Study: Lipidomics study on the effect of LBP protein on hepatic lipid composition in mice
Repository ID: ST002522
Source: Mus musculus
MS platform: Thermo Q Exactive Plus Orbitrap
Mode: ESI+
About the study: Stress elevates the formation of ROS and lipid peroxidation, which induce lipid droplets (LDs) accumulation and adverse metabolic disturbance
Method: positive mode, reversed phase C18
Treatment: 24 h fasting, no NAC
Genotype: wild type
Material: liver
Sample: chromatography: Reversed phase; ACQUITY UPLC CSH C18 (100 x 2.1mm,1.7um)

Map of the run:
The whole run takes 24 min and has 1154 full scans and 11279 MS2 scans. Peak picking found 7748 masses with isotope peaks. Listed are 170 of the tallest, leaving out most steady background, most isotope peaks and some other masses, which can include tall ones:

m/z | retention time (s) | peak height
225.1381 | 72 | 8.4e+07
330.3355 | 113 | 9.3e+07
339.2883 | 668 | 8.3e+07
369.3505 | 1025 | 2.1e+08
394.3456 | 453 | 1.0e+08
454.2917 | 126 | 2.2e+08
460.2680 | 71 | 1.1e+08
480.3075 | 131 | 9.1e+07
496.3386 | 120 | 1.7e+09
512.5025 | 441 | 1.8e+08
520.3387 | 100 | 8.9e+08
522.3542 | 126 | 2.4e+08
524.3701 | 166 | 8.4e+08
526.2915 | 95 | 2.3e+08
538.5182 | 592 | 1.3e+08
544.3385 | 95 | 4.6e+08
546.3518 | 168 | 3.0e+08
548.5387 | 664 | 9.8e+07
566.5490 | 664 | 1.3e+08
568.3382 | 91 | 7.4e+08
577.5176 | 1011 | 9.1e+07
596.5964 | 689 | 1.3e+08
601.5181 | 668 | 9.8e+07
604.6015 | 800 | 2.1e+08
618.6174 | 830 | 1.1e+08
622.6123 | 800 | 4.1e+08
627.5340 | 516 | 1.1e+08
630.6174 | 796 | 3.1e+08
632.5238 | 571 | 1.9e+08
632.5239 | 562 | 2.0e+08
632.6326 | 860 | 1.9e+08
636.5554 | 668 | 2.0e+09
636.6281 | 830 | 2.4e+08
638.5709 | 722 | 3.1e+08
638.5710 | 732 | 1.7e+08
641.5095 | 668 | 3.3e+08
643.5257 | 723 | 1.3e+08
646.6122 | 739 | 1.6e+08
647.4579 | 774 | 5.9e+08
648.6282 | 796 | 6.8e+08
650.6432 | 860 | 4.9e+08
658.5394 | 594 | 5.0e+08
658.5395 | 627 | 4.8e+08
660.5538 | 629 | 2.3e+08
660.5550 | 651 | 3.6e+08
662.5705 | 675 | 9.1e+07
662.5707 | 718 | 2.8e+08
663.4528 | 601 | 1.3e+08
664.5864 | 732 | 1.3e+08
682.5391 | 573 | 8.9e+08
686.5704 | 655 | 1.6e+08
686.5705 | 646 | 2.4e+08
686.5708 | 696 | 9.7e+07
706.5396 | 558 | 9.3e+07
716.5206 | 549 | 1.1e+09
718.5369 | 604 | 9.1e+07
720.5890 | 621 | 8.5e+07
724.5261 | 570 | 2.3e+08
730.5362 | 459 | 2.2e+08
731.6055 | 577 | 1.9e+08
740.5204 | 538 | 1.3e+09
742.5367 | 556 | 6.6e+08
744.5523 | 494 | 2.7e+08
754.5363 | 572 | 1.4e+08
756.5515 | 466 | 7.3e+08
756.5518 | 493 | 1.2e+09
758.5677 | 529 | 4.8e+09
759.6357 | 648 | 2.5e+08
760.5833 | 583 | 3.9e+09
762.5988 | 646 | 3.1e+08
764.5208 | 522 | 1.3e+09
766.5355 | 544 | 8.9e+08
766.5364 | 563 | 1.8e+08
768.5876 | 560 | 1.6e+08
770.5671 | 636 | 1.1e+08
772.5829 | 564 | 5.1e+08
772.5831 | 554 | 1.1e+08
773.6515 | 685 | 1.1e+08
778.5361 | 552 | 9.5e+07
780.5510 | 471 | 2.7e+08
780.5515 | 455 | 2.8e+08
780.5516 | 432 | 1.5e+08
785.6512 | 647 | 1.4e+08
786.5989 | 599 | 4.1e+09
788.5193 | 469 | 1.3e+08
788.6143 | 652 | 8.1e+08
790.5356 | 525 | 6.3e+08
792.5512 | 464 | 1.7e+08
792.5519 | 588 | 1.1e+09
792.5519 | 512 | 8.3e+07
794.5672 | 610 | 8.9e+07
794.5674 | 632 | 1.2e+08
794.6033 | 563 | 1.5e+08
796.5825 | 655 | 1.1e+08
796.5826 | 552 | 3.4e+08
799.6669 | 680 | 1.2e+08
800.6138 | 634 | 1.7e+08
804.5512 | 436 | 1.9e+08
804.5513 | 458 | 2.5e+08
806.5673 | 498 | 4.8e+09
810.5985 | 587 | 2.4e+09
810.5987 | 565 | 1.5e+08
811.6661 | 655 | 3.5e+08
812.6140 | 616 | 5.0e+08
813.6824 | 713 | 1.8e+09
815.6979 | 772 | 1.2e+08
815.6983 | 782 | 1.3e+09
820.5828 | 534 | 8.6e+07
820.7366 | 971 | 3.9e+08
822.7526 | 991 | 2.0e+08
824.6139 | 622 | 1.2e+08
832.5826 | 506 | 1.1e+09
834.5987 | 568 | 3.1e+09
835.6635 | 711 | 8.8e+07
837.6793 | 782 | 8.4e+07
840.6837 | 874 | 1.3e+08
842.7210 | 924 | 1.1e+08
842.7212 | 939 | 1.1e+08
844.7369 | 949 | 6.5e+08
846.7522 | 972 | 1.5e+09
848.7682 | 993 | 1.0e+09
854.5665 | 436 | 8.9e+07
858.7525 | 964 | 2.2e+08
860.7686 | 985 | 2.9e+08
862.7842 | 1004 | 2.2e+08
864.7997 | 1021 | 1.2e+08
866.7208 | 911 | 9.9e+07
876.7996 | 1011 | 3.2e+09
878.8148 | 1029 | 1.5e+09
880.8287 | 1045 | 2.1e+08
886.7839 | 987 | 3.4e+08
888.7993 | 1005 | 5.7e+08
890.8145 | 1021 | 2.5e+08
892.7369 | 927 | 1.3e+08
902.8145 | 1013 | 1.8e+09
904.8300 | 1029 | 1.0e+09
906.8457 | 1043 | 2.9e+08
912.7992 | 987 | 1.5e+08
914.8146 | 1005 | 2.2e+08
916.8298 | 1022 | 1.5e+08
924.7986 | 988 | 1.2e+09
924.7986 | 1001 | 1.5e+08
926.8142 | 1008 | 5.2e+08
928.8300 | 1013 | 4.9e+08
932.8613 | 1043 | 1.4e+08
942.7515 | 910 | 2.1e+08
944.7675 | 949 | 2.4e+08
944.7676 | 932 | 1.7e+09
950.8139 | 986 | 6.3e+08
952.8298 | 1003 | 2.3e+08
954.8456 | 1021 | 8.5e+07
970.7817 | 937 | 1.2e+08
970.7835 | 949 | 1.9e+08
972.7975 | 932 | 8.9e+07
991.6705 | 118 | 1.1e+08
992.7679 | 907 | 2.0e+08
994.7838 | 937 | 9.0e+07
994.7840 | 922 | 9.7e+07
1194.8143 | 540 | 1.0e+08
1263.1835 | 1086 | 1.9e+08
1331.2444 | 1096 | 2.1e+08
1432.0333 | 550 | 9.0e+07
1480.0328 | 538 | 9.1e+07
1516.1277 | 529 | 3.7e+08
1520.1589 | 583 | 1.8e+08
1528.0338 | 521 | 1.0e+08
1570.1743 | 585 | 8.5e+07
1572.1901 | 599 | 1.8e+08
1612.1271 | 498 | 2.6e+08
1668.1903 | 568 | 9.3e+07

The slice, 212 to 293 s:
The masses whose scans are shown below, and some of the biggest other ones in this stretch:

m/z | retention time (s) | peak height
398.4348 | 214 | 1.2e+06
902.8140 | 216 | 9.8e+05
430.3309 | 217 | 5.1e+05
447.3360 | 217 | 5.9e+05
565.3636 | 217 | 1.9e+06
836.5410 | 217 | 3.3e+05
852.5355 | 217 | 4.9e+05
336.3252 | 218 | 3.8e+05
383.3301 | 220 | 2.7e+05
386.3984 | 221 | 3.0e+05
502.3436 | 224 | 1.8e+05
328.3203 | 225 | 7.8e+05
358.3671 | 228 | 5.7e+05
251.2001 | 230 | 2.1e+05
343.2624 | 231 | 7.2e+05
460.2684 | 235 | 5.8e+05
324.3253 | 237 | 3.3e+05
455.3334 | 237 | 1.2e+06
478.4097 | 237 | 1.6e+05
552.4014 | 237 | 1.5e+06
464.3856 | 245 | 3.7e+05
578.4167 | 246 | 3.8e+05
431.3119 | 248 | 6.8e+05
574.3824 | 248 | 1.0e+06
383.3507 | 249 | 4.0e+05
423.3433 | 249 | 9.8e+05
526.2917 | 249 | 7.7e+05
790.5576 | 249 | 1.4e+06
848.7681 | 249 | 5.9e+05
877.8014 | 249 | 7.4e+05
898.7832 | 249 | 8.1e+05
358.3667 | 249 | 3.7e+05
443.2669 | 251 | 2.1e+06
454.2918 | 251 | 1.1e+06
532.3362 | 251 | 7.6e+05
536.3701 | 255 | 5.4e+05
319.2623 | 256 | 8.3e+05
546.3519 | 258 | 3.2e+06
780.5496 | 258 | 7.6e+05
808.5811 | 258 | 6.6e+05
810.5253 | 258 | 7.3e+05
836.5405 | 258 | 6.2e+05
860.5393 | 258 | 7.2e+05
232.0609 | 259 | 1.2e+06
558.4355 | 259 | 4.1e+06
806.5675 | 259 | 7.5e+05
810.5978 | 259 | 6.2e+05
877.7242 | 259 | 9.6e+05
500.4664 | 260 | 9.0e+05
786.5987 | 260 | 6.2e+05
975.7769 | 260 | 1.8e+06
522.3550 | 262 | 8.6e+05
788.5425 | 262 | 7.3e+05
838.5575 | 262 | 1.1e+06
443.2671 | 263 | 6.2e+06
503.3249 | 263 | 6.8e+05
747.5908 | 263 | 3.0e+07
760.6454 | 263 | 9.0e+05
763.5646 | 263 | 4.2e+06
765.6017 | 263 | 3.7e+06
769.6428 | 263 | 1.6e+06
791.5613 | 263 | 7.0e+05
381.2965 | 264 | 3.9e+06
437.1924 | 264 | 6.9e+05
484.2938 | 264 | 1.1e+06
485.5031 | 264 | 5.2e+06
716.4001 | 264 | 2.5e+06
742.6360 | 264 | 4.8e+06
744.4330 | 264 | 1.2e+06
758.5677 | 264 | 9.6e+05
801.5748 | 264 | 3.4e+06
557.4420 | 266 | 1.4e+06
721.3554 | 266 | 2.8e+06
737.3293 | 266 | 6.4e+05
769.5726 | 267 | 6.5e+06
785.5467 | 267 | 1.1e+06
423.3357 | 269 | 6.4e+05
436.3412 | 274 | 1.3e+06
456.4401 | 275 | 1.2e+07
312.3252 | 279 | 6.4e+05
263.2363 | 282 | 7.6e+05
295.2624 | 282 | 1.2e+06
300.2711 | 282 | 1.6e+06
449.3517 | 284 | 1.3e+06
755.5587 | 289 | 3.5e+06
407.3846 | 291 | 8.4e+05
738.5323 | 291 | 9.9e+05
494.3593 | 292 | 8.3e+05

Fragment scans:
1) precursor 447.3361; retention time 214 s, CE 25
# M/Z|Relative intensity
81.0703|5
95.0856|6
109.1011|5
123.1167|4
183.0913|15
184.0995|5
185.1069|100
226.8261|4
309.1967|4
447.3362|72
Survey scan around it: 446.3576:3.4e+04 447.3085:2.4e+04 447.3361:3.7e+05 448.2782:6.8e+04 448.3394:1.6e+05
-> C30H43N2O+; most likely C30H42N2O as [M+H]+. No structure assigned. Estimated probability 0.93. Class: Benzene and substituted derivatives.
Peak formulas, by exact mass: 81.0703 C6H9+; 95.0856 C7H11+; 109.1011 C8H13+; 183.0913 C12H11N2+; 185.1069 C12H13N2+; 447.3362 C30H43N2O+ precursor

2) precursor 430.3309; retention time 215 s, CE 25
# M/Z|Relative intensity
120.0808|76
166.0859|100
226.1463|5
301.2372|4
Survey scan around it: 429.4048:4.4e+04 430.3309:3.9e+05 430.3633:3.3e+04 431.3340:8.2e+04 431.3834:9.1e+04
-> C27H44NO3+; most likely C27H43NO3 as [M+H]+. No structure assigned. Estimated probability 0.97. Class: Carboxylic acids and derivatives.
Peak formulas, by exact mass: 120.0808 C8H10N+; 166.0859 C9H12NO2+

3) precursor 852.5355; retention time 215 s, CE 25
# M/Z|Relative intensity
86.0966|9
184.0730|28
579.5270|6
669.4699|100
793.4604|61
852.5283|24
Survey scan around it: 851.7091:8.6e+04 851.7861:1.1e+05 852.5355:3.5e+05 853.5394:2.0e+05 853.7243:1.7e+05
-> Best ion formula, uncertain: C46H79NO11P+. This ion alone may not settle the call. Estimated probability 0.53.
Peak formulas, by exact mass: 86.0966 C5H12N+; 184.0730 C5H15NO4P+; 669.4699 C34H70O10P+

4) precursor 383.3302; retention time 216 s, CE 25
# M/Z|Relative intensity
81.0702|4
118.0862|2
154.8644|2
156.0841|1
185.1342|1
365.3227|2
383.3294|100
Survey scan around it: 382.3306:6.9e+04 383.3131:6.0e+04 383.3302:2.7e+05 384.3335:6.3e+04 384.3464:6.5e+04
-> Best ion formula, uncertain: C27H43O+.

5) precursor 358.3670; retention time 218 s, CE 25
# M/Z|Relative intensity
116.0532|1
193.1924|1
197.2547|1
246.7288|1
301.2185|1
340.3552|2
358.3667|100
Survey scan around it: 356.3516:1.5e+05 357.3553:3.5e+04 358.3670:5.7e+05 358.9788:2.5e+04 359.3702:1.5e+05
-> Composition C22H48NO2+; not identified further. A better scan would help confirm this.

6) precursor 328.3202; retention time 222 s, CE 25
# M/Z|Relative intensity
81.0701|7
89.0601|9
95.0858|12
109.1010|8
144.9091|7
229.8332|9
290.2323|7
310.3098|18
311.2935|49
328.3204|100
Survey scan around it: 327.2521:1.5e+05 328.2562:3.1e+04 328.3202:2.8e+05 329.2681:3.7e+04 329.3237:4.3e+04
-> Likely NAE 18:0, CCCCCCCCCCCCCCCCCC(=O)NCCO or a close isomer (C20H41NO2, [M+H]+). Estimated probability 0.86. Class: Organonitrogen compounds.
Peak formulas, by exact mass: 81.0701 C6H9+; 95.0858 C7H11+; 109.1010 C8H13+; 310.3098 C20H40NO+ (loss of H2O); 311.2935 C20H39O2+ (loss of NH3); 328.3204 C20H42NO2+ precursor

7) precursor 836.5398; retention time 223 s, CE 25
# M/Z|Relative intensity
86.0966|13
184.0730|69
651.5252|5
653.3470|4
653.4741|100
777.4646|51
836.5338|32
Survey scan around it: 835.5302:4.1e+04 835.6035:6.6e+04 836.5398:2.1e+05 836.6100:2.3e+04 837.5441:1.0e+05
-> Tentatively CCCc1oc(CCCCCCCCC(=O)OCC(COP(=O)([O-])OCC[N+](C)(C)C)OC(=O)CCCC=CCC=CCC=CCC=CCCCCCO)c(C)c1C or a related isomer (C46H78NO10P, [M+H]+). Estimated probability 0.51. Class: Glycerophospholipids. A better scan would help confirm this.
Peak formulas, by exact mass: 86.0966 C5H12N+; 184.0730 C5H15NO4P+; 653.4741 C34H70O9P+

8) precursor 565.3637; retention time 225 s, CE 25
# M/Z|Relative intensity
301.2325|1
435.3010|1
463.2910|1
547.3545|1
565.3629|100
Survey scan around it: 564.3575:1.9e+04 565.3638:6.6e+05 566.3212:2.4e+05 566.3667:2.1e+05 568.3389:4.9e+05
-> C29H54N2NaO5S+; most likely C29H54N2O5S as [M+Na]+. No structure assigned. Estimated probability 0.88. Class: Fatty Acyls. This ion alone may not settle the call.
Peak formulas, by exact mass: 301.2325 C16H33N2OS+; 435.3010 C23H44N2NaO2S+; 547.3545 C29H52N2NaO4S+ (loss of H2O); 565.3629 C29H54N2NaO5S+ precursor

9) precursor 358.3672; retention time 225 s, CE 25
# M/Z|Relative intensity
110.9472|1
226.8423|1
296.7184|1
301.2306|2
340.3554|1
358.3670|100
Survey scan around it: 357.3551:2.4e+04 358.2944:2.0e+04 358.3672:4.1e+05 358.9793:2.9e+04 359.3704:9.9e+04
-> Best ion formula, uncertain: C22H48NO2+.

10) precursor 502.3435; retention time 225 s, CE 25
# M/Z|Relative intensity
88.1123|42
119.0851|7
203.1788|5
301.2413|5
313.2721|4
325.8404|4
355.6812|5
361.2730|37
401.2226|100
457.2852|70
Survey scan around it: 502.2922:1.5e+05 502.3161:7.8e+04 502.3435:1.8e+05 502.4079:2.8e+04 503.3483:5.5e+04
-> Low-mass fragments fit 119.0851 C9H11+, 88.1123 C5H14N+. No formula scored well. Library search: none. The spectrum may be mixed.

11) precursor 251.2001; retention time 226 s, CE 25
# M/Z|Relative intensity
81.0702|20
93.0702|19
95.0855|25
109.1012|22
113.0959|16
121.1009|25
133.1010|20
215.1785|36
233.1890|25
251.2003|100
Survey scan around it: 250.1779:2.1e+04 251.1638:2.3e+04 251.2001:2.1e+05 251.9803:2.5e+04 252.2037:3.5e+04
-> Composition C16H27O2+; not identified further. Estimated probability 1.00.
Possible structures for C16H26O2 [M+H]+ (probability): Sclareolide, CC1(C)CCCC2(C)C1CCC1(C)OC(=O)CC12: 0.10; something else: 0.90
Peak formulas, by exact mass: 81.0702 C6H9+; 93.0702 C7H9+; 95.0855 C7H11+; 109.1012 C8H13+; 113.0959 C7H13O+; 121.1009 C9H13+; 133.1010 C10H13+; 251.2003 C16H27O2+ precursor

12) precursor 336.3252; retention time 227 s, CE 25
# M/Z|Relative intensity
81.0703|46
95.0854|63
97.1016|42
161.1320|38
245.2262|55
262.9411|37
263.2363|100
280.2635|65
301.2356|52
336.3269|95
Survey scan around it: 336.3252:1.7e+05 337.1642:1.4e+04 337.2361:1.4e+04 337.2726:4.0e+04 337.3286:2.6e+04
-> Best ion formula, uncertain: C22H42NO+. Estimated probability 0.66.
Peak formulas, by exact mass: 81.0703 C6H9+; 95.0854 C7H11+; 97.1016 C7H13+; 161.1320 C12H17+; 263.2363 C18H31O+ (loss of C4H11N); 280.2635 C18H34NO+ (loss of C4H8); 336.3269 C22H42NO+ precursor

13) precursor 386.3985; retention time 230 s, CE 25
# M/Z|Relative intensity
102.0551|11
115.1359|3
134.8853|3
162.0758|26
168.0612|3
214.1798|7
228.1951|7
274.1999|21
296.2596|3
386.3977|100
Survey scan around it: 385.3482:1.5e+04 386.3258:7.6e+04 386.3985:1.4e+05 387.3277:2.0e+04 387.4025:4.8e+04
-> Best ion formula, uncertain: C24H52NO2+.

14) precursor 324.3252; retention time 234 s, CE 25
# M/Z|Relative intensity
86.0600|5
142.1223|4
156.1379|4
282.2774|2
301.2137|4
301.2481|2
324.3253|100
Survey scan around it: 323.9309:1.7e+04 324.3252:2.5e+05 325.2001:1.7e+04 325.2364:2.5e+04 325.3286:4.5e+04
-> Best ion formula, uncertain: C21H42NO+. Estimated probability 0.72.
Possible structures for C21H41NO [M+H]+ (probability): N-propyloctadec-9-enamide, CCCCCCCCC=CCCCCCCCC(=O)NCCC: 0.11; 2-methyl-N-(2-methylhexadecyl)prop-2-enamide, C=C(C)C(=O)NCC(C)CCCCCCCCCCCCCC: 0.06; something else: 0.83
Peak formulas, by exact mass: 86.0600 C4H8NO+; 142.1223 C8H16NO+; 156.1379 C9H18NO+; 324.3253 C21H42NO+ precursor

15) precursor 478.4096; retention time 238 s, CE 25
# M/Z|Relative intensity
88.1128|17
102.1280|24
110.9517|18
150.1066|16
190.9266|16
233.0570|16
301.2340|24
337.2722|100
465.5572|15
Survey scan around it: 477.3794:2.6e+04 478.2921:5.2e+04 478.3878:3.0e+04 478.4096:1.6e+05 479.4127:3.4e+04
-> Low-mass fragments fit 102.1280 C6H16N+, 88.1128 C5H14N+. No formula scored well. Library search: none.

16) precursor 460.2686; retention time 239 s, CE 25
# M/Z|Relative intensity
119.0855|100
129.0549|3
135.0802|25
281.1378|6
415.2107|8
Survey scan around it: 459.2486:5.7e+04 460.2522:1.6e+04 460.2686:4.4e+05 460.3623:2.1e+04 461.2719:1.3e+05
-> Candidate ion formulas, none certain: C26H38NO6+ 0.86. Assuming C26H38NO6+: peaks explained: 415.2107 C24H31O6+, 281.1378 C15H21O5+, 135.0802 C9H11O+, 119.0855 C9H11+. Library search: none.

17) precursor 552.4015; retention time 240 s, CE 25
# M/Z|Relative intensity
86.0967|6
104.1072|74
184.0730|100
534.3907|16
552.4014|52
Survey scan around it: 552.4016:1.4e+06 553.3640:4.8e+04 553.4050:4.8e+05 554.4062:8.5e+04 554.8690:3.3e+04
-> Level 3: LPC 20:0 | C28H58NO7P | [M+H]+.
Peak formulas, by exact mass: 86.0967 C5H12N+; 104.1072 C5H14NO+; 184.0730 C5H15NO4P+; 534.3907 C28H57NO6P+ (loss of H2O); 552.4014 C28H59NO7P+ precursor

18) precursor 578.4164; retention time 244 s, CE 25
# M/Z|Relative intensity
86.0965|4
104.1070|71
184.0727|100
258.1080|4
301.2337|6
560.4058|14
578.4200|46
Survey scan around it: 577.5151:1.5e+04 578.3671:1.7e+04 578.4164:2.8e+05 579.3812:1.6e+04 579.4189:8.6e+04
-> Fragments are those of a lysophosphatidylcholine. Mass fits LPC 22:1, C30H60NO7P, as [M+H]+.
Peak formulas, by exact mass: 86.0965 C5H12N+; 104.1070 C5H14NO+; 184.0727 C5H15NO4P+; 560.4058 C30H59NO6P+ (loss of H2O); 578.4200 C30H61NO7P+ precursor

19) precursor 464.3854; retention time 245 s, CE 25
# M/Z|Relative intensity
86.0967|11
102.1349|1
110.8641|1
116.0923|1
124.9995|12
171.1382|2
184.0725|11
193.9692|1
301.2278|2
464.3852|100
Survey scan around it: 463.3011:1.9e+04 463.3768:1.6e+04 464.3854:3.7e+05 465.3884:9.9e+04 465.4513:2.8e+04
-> Composition C25H55NO4P+; not identified further. Estimated probability 1.00.
Peak formulas, by exact mass: 86.0967 C5H12N+; 124.9995 C2H6O4P+; 464.3852 C25H55NO4P+ precursor

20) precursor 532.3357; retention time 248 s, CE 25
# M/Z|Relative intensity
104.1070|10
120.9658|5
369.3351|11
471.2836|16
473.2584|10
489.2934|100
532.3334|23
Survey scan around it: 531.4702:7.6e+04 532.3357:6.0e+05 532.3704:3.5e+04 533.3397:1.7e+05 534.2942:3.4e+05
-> Composition C25H52NNaO7P+; not identified further. A better scan would help confirm this.

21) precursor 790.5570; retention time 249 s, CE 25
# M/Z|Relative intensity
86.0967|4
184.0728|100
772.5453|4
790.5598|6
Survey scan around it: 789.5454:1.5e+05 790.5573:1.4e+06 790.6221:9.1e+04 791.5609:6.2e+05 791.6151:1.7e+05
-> C42H81NO10P+; most likely C42H80NO10P as [M+H]+. No structure assigned. Estimated probability 0.94. Class: Glycerophospholipids.
Peak formulas, by exact mass: 184.0728 C5H15NO4P+; 790.5598 C42H81NO10P+ precursor

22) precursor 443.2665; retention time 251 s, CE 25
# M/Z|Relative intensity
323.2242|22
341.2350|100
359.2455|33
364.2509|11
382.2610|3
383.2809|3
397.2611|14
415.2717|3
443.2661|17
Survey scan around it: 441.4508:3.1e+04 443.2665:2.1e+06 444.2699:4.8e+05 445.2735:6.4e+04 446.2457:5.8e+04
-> Candidate ion formulas, none certain: C23H40ClN2O4+ 0.11. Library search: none.

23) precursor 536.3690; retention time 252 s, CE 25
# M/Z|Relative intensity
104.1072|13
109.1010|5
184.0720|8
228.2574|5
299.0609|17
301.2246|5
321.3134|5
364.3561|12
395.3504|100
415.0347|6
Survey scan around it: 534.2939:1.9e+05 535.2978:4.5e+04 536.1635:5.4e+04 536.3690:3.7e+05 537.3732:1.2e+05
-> Best ion formula, uncertain: C27H55NO7P+. The call may need more than this one scan.

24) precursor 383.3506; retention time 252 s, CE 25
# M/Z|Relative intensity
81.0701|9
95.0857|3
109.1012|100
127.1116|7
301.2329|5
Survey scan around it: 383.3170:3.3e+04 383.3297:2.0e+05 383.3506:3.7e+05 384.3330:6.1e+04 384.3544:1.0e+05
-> Composition C24H47O3+; not identified further. Estimated probability 1.00. Class: Fatty Acyls.
Peak formulas, by exact mass: 81.0701 C6H9+; 109.1012 C8H13+; 127.1116 C8H15O+

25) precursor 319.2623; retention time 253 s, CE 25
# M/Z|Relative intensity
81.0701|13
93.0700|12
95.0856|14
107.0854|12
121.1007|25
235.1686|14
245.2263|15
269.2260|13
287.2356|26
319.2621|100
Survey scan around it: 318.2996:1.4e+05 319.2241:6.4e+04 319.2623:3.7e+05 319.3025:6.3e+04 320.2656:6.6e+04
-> A weak lead: FA 20:4 methyl ester, C21H34O2, [M+H]+. Estimated probability 0.54.
Peak formulas, by exact mass: 81.0701 C6H9+; 93.0700 C7H9+; 95.0856 C7H11+; 107.0854 C8H11+; 121.1007 C9H13+; 235.1686 C15H23O2+ (loss of C6H12); 245.2263 C18H29+ (loss of C3H6O2); 269.2260 C20H29+; 319.2621 C21H35O2+ precursor

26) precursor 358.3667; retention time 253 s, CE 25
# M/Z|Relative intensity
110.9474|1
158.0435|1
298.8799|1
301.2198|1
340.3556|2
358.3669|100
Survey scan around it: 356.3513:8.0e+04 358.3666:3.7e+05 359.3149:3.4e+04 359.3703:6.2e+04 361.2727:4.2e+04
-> Best ion formula, uncertain: C22H48NO2+.

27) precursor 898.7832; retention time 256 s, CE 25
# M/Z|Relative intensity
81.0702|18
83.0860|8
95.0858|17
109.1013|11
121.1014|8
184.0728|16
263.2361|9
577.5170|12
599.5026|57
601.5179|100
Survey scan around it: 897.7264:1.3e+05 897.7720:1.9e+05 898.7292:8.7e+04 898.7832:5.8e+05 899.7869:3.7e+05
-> Lipid: TG 54:5 (C57H100O6, [M+NH4]+).
Peak formulas, by exact mass: 81.0702 C6H9+; 83.0860 C6H11+; 95.0858 C7H11+; 109.1013 C8H13+; 121.1014 C9H13+; 263.2361 C18H31O+; 599.5026 C39H67O4+; 601.5179 C39H69O4+

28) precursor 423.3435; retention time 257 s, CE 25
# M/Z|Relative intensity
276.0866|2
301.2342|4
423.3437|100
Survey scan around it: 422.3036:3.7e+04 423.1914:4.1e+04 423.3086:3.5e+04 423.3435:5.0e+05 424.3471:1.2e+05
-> Best ion formula, uncertain: C24H48NaO4+. A better scan would help confirm this.

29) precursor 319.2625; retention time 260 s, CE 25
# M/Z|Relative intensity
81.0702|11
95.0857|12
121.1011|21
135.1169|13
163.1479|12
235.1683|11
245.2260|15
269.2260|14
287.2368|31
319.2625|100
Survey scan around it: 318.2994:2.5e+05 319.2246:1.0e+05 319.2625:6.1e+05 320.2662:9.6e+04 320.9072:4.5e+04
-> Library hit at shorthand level: FA 20:4 methyl ester | C21H34O2 | [M+H]+. Belongs to fatty acid ester.
Peak formulas, by exact mass: 95.0857 C7H11+; 121.1011 C9H13+; 135.1169 C10H15+; 163.1479 C12H19+; 245.2260 C18H29+ (loss of C3H6O2); 269.2260 C20H29+; 287.2368 C20H31O+ (loss of CH4O); 319.2625 C21H35O2+ precursor

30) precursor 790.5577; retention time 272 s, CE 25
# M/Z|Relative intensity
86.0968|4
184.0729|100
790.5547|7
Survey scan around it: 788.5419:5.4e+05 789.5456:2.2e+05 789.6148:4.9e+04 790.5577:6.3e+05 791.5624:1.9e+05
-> C42H81NO10P+; most likely C42H80NO10P as [M+H]+. No structure assigned. Estimated probability 0.94. Class: Glycerophospholipids.
Peak formulas, by exact mass: 86.0968 C5H12N+; 184.0729 C5H15NO4P+; 790.5547 C42H81NO10P+ precursor

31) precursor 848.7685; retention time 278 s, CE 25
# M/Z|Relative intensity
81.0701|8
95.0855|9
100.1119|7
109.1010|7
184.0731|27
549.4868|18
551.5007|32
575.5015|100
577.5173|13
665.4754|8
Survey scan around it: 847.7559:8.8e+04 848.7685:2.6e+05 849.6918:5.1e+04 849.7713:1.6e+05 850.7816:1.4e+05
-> triacylglycerol; TG 50:2; C53H98O6; [M+NH4]+.
Peak formulas, by exact mass: 81.0701 C6H9+; 95.0855 C7H11+; 100.1119 C6H14N+; 109.1010 C8H13+; 549.4868 C35H65O4+; 577.5173 C37H69O4+

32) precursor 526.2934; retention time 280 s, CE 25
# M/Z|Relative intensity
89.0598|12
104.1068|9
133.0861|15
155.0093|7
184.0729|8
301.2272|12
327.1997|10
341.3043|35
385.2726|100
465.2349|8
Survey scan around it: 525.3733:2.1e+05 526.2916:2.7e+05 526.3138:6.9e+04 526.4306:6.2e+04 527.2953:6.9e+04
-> Best ion formula, uncertain: C27H45NO7P+.

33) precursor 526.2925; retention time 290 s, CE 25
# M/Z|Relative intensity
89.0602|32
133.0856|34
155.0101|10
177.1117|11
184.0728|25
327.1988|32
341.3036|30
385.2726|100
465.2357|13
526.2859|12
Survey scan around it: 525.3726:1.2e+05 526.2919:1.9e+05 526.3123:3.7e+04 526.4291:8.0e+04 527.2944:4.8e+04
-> Composition C27H45NO7P+; not identified further. Estimated probability 0.97. Class: Glycerophospholipids.
Peak formulas, by exact mass: 155.0101 C3H8O5P+; 184.0728 C5H15NO4P+; 327.1988 C24H25N+•

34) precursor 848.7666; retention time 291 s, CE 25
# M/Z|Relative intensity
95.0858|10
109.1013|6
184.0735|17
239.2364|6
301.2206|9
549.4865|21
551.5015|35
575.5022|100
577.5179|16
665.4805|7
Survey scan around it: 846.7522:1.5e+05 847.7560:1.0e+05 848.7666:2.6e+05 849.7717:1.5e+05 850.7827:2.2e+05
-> Level 3: TG 50:2 | C53H98O6 | [M+NH4]+.
Peak formulas, by exact mass: 95.0858 C7H11+; 109.1013 C8H13+; 239.2364 C16H31O+; 549.4865 C35H65O4+; 575.5022 C37H67O4+; 577.5179 C37H69O4+

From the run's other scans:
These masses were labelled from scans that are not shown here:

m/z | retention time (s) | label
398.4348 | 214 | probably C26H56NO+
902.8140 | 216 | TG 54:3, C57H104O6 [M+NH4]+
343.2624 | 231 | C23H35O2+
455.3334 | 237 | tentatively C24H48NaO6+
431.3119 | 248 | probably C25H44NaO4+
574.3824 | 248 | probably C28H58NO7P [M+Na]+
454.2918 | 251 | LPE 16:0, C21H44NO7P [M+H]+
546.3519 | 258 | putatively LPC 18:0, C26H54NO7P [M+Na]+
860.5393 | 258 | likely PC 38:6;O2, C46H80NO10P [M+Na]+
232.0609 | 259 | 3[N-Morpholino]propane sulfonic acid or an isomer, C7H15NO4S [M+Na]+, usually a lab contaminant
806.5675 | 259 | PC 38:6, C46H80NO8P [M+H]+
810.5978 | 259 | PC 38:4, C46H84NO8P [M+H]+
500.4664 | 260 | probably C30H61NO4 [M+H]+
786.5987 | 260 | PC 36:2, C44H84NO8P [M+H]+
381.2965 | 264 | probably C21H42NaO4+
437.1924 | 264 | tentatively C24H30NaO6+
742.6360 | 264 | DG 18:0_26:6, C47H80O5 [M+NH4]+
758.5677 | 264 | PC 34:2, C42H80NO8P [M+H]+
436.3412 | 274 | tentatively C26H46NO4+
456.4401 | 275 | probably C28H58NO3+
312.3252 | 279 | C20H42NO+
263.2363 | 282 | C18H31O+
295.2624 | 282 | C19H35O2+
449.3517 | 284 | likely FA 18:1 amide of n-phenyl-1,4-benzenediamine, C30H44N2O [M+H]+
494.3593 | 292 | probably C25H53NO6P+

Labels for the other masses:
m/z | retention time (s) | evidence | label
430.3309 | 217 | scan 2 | probably C27H43NO3 [M+H]+
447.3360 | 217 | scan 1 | probably C30H42N2O [M+H]+
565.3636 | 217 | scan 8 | probably C29H54N2O5S [M+Na]+
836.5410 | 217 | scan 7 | tentatively CCCc1oc(CCCCCCCCC(=O)OCC(COP(=O)([O-])OCC[N+](C)(C)C)OC(=O)CCCC=CCC=CCC=CCC=CCCCCCO)c(C)c1C or an isomer, C46H78NO10P [M+H]+
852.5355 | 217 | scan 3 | tentatively C46H79NO11P+
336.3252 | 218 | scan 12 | tentatively C22H42NO+
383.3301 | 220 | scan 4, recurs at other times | tentatively C27H43O+ (perhaps background, or a peak's tail)
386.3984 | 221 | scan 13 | tentatively C24H52NO2+
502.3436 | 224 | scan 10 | unknown
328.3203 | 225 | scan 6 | likely NAE 18:0 or an isomer, C20H41NO2 [M+H]+
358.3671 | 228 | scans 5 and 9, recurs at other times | probably C22H48NO2+ (perhaps background, or a peak's tail)
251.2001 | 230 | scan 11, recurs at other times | C16H27O2+ (perhaps background, or a peak's tail)
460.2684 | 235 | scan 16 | unknown
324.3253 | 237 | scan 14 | tentatively C21H42NO+
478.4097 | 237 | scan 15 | unknown
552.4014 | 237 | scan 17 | LPC 20:0, C28H58NO7P [M+H]+
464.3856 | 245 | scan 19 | C25H55NO4P+
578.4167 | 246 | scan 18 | LPC 22:1, C30H60NO7P [M+H]+
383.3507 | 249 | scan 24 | C24H47O3+
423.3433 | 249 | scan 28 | tentatively C24H48NaO4+
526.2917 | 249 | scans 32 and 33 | tentatively C27H45NO7P+
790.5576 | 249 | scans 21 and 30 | probably C42H80NO10P [M+H]+
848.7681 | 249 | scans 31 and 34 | TG 50:2, C53H98O6 [M+NH4]+
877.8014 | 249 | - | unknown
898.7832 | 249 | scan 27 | TG 54:5, C57H100O6 [M+NH4]+
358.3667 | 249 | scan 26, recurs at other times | tentatively C22H48NO2+ (perhaps background, or a peak's tail)
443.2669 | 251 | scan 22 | unknown
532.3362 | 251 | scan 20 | probably C25H52NNaO7P+
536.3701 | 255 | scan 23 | tentatively C27H55NO7P+
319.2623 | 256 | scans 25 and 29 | putatively FA 20:4 methyl ester, C21H34O2 [M+H]+
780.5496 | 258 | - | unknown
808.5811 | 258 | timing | probably [M+Na]+ of the molecule that gives 786.5987 (PC 36:2)
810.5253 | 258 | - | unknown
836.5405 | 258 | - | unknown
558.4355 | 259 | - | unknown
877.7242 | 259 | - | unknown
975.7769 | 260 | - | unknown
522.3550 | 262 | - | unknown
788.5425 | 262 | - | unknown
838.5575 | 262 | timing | probably [M+H]+ of the molecule that gives 860.5393 (likely PC 38:6;O2)
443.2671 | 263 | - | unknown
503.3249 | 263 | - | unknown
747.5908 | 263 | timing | probably [M+Na]+ of the molecule that gives 742.6360 (DG 18:0_26:6)
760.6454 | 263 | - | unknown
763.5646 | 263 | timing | probably [M+K]+ of the molecule that gives 742.6360 (DG 18:0_26:6)
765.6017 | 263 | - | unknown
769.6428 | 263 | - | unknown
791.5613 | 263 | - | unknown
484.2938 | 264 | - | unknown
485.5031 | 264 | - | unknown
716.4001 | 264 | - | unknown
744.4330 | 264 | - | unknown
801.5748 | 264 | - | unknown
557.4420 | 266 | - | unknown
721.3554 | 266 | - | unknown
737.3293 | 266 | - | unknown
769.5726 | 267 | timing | probably [M+2Na-H]+ of the molecule that gives 742.6360 (DG 18:0_26:6)
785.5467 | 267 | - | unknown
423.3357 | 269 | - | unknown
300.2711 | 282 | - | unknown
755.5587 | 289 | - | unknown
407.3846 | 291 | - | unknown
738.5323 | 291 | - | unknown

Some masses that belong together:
- At 258 s, 2 masses probably come from one molecule, likely PC 38:6;O2 (C46H80NO10P): 860.5393 [M+Na]+ and 838.5575 [M+H]+.
- At 260 s, 2 masses probably come from one molecule, PC 36:2 (C44H84NO8P): 786.5987 [M+H]+ and 808.5811 [M+Na]+.
- At 264 s, 4 masses probably come from one molecule, DG 18:0_26:6 (C47H80O5): 742.6360 [M+NH4]+, 747.5908 [M+Na]+, 763.5646 [M+K]+ and 769.5726 [M+2Na-H]+.